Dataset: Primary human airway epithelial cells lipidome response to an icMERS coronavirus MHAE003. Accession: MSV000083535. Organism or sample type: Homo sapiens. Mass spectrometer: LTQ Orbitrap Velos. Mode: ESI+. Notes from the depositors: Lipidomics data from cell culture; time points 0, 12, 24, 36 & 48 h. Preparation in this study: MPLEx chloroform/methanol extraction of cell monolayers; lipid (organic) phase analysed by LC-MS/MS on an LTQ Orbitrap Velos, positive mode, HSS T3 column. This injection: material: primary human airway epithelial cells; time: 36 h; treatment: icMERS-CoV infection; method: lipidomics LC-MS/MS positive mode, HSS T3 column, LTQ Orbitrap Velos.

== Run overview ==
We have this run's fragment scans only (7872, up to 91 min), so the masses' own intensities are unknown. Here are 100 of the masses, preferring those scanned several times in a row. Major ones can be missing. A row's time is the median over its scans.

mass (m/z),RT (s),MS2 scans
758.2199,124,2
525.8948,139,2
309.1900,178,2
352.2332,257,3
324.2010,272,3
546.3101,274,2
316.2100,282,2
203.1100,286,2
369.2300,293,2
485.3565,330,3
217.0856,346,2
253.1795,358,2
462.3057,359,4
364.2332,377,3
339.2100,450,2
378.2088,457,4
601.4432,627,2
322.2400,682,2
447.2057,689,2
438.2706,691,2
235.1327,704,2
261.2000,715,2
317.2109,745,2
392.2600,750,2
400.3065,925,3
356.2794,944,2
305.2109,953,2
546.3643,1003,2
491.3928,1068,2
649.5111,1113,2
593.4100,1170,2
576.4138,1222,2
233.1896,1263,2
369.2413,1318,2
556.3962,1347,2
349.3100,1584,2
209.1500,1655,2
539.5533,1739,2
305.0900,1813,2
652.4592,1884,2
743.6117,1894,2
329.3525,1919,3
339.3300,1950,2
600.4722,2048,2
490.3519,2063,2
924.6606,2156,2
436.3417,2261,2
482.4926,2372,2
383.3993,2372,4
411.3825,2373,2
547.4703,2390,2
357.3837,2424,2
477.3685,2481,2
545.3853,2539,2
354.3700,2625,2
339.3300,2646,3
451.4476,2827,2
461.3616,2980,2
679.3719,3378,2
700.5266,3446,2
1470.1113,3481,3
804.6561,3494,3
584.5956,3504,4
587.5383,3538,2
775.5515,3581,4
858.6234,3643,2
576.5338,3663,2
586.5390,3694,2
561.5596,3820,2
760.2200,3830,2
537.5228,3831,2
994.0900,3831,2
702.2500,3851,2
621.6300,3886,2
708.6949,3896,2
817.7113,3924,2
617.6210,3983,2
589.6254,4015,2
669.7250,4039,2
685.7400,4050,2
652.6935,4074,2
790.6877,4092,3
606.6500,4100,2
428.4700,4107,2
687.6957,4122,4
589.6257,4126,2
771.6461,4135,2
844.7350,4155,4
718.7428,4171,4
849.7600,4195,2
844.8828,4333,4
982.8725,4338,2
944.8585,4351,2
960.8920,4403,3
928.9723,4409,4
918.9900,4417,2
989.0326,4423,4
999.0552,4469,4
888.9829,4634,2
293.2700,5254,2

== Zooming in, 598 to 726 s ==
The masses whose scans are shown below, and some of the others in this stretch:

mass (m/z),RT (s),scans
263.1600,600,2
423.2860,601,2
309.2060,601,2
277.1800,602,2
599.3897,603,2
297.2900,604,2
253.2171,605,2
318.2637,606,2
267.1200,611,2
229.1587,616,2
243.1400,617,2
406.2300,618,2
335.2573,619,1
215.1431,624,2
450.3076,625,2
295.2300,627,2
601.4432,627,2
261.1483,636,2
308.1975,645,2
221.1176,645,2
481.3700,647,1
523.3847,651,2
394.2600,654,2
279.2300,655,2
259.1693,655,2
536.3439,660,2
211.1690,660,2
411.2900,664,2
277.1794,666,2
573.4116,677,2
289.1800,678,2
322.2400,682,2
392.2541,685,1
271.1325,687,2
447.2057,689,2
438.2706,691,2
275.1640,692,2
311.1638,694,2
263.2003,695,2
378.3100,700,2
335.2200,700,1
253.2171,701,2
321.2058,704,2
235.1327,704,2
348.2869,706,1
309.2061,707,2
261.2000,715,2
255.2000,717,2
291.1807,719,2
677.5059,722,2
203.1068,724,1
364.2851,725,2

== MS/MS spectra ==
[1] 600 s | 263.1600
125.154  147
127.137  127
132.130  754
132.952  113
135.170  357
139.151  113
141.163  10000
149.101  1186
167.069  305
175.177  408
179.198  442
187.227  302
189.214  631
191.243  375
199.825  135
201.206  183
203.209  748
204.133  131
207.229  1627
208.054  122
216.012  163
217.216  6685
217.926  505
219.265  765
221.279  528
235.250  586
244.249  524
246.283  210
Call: Ion formula probably C14H24NaO3+. Another ion of the same compound would help confirm this.
Peaks: 141.163 C10H21+

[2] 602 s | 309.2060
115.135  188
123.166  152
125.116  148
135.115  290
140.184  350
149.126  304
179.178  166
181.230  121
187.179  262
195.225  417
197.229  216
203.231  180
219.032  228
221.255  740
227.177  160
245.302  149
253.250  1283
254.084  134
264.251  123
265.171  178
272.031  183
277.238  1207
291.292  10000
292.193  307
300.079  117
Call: Ion formula probably C18H29O4+. A better scan would help confirm this. Much of the strong signal is not assigned to this ion.

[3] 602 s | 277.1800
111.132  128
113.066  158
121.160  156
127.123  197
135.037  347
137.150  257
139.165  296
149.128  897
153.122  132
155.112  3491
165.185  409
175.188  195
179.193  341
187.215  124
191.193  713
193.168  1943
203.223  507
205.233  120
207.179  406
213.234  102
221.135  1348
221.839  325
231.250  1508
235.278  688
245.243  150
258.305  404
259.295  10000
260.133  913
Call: Ion formula probably C17H25O3+. A better scan would help confirm this. Much of the strong signal is not assigned to this ion.

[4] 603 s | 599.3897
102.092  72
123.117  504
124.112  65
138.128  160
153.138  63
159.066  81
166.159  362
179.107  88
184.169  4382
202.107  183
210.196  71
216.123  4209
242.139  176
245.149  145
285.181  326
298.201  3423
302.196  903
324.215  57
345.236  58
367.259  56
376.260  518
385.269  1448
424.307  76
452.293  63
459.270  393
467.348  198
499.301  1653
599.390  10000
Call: Low-mass fragments fit 166.159 C11H20N+, 123.117 C9H15+. Formula: undetermined. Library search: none.

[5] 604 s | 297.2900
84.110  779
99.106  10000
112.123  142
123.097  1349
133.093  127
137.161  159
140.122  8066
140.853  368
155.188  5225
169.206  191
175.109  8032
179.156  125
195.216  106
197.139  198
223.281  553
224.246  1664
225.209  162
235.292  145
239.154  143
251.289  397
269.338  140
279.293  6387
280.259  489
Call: The ion is C18H37N2O+. A better scan would help confirm this. Much of the strong signal is not assigned to this ion.

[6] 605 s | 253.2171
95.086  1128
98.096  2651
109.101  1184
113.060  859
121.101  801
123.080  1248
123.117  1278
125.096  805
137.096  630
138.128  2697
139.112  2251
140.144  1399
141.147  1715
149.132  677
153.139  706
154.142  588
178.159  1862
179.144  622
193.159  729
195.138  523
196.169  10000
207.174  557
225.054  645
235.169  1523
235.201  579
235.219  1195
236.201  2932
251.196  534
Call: Low-mass fragments fit 149.132 C11H17+, 123.117 C9H15+, 121.101 C9H13+, 109.101 C8H13+, 95.086 C7H11+. Formula: undetermined. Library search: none.

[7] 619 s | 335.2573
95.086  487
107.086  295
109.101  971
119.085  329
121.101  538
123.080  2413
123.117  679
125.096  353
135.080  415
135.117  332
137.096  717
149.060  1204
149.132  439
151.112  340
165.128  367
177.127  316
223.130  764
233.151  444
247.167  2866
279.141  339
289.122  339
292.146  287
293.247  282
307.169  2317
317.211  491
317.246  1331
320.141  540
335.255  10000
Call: Precursor loses H2O to 317.246. Low-mass fragments fit 151.112 C10H15O+, 149.132 C11H17+, 135.117 C10H15+, 123.117 C9H15+, 121.101 C9H13+, 119.085 C9H11+, 109.101 C8H13+, 107.086 C8H11+, 95.086 C7H11+. Formula: undetermined. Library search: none.

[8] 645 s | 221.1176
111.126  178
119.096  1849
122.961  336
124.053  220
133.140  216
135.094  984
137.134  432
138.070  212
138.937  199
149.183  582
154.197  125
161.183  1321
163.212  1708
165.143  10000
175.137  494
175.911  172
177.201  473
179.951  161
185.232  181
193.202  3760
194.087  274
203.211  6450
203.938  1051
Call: The ion is C13H17O3+. A better scan would help confirm this. Much of the strong signal is not assigned to this ion.

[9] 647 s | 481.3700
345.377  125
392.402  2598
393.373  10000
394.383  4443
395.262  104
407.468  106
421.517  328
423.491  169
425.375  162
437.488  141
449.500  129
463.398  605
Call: Tentative formulas, best first: C29H53O3S+ 0.15. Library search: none.

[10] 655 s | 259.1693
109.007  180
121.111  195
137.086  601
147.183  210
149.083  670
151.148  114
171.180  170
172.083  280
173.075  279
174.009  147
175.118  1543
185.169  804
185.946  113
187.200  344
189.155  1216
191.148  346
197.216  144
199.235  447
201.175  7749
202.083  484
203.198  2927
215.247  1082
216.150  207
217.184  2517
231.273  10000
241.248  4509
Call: The ion is C17H23O2+. A better scan would help confirm this. Much of the strong signal is not assigned to this ion.

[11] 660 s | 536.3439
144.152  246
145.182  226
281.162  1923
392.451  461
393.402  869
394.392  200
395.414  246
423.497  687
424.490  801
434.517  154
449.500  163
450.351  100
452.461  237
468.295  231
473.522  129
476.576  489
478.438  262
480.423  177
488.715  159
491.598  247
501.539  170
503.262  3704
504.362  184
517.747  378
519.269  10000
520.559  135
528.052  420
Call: Reads as siloxane background ion. A better scan would help confirm this.

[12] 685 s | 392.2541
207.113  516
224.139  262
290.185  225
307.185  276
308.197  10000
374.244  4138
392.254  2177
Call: The ion is C21H34N3O4+. Class: Benzene and substituted derivatives.
Peaks: 392.254 C21H34N3O4+ precursor; 374.244 C21H32N3O3+; 308.197 C16H26N3O3+; 207.113 C11H15N2O2+

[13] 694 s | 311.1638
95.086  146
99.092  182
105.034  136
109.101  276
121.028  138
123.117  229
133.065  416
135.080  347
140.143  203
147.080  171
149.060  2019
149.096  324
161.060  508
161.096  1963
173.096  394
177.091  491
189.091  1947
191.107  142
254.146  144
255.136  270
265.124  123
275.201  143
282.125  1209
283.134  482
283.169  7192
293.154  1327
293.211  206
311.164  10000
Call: The ion is C20H23O3+.
Peaks: 311.164 C20H23O3+ precursor; 293.154 C20H21O2+; 283.169 C19H23O2+; 283.134 C18H19O3+; 282.125 C18H18O3+•; 189.091 C12H13O2+; 177.091 C11H13O2+; 173.096 C12H13O+; 161.096 C11H13O+; 161.060 C10H9O2+; 149.096 C10H13O+; 149.060 C9H9O2+; 135.080 C9H11O+; 133.065 C9H9O+

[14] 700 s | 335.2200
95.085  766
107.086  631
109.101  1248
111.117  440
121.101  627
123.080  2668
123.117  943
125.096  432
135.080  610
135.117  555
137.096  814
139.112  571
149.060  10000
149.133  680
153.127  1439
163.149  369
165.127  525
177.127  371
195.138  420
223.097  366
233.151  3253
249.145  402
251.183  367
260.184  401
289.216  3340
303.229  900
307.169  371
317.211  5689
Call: Ion formula probably C20H31O4+.
Peaks: 317.211 C20H29O3+; 289.216 C19H29O2+; 195.138 C12H19O2+; 165.127 C11H17O+; 153.127 C10H17O+; 149.133 C11H17+; 149.060 C9H9O2+; 139.112 C9H15O+; 137.096 C9H13O+; 135.117 C10H15+; 135.080 C9H11O+; 125.096 C8H13O+; 123.117 C9H15+; 123.080 C8H11O+; 121.101 C9H13+; 111.117 C8H15+; 109.101 C8H13+; 107.086 C8H11+; 95.085 C7H11+

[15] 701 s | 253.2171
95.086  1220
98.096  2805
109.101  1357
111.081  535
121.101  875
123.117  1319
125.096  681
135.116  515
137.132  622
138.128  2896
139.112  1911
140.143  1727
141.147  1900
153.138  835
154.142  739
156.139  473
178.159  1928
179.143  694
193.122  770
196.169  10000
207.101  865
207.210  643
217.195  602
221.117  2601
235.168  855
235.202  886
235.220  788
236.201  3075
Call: Ion formula probably C16H29O2+. The call may need more than this one scan.

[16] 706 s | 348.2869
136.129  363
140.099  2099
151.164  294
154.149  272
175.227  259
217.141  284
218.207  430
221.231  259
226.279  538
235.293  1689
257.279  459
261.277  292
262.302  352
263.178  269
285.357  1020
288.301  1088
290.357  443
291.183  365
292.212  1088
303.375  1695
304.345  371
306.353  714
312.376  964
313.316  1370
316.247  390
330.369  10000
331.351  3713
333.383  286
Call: Ion formula probably C20H39NNaO2+. Much of the strong signal is not assigned to this ion.

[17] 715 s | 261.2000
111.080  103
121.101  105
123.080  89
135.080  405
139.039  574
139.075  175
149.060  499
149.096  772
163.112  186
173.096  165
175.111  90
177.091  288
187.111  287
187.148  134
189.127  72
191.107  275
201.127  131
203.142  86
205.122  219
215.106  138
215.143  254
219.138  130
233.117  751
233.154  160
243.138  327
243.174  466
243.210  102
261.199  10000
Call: Formula: undetermined. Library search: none.

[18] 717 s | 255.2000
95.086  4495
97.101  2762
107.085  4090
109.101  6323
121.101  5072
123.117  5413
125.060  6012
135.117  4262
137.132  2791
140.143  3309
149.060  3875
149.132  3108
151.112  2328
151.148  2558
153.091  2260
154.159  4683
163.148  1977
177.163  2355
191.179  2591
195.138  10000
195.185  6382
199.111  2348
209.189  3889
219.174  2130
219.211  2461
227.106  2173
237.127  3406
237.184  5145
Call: Formula: undetermined. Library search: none.

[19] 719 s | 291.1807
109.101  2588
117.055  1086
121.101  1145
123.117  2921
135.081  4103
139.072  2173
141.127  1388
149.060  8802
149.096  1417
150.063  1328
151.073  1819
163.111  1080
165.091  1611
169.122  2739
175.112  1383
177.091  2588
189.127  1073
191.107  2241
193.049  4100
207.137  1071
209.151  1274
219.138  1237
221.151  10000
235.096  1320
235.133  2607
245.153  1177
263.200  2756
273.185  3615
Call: Low-mass fragments fit 123.117 C9H15+, 117.055 C5H9O3+, 109.101 C8H13+. Tentative formulas, best first: C15H23N4O2+ 0.13. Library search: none.

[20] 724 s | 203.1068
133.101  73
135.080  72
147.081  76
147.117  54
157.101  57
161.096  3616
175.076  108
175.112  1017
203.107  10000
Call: The ion is C13H15O2+.
Peaks: 203.107 C13H15O2+ precursor; 175.112 C12H15O+; 161.096 C11H13O+

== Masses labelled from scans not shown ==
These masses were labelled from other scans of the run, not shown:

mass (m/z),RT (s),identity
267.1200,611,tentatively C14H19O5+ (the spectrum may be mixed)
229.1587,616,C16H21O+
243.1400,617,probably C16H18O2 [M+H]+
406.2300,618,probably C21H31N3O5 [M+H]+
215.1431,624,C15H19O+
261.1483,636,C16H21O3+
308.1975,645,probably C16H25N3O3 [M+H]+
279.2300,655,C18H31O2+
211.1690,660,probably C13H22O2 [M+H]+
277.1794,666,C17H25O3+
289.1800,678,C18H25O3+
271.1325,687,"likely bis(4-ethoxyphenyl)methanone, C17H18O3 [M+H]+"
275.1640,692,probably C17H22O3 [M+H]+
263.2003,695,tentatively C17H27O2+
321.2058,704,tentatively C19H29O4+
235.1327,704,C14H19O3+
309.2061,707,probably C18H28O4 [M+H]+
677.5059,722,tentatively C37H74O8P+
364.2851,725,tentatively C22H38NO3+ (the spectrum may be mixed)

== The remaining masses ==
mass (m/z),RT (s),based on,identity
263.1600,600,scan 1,tentatively C14H24NaO3+
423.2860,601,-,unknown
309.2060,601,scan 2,tentatively C18H29O4+ (the spectrum may be mixed)
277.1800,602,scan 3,tentatively C17H25O3+ (the spectrum may be mixed)
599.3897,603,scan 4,unknown
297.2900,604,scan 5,probably C18H37N2O+ (the spectrum may be mixed)
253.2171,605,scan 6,unknown
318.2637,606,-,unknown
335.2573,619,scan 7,unknown
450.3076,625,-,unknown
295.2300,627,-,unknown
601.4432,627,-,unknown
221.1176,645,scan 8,probably C13H17O3+ (the spectrum may be mixed)
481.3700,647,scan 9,unknown
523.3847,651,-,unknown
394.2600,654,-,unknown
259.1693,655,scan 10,probably C17H23O2+ (the spectrum may be mixed)
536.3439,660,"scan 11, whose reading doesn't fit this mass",unknown
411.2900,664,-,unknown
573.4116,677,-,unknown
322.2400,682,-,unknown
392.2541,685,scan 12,C21H34N3O4+
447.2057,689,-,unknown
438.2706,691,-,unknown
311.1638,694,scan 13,C20H23O3+
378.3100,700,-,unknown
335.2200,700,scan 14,tentatively C20H31O4+
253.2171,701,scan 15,tentatively C16H29O2+
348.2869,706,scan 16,tentatively C20H39NNaO2+ (the spectrum may be mixed)
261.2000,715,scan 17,unknown
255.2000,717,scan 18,unknown
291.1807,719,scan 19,unknown
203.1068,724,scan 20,C13H15O2+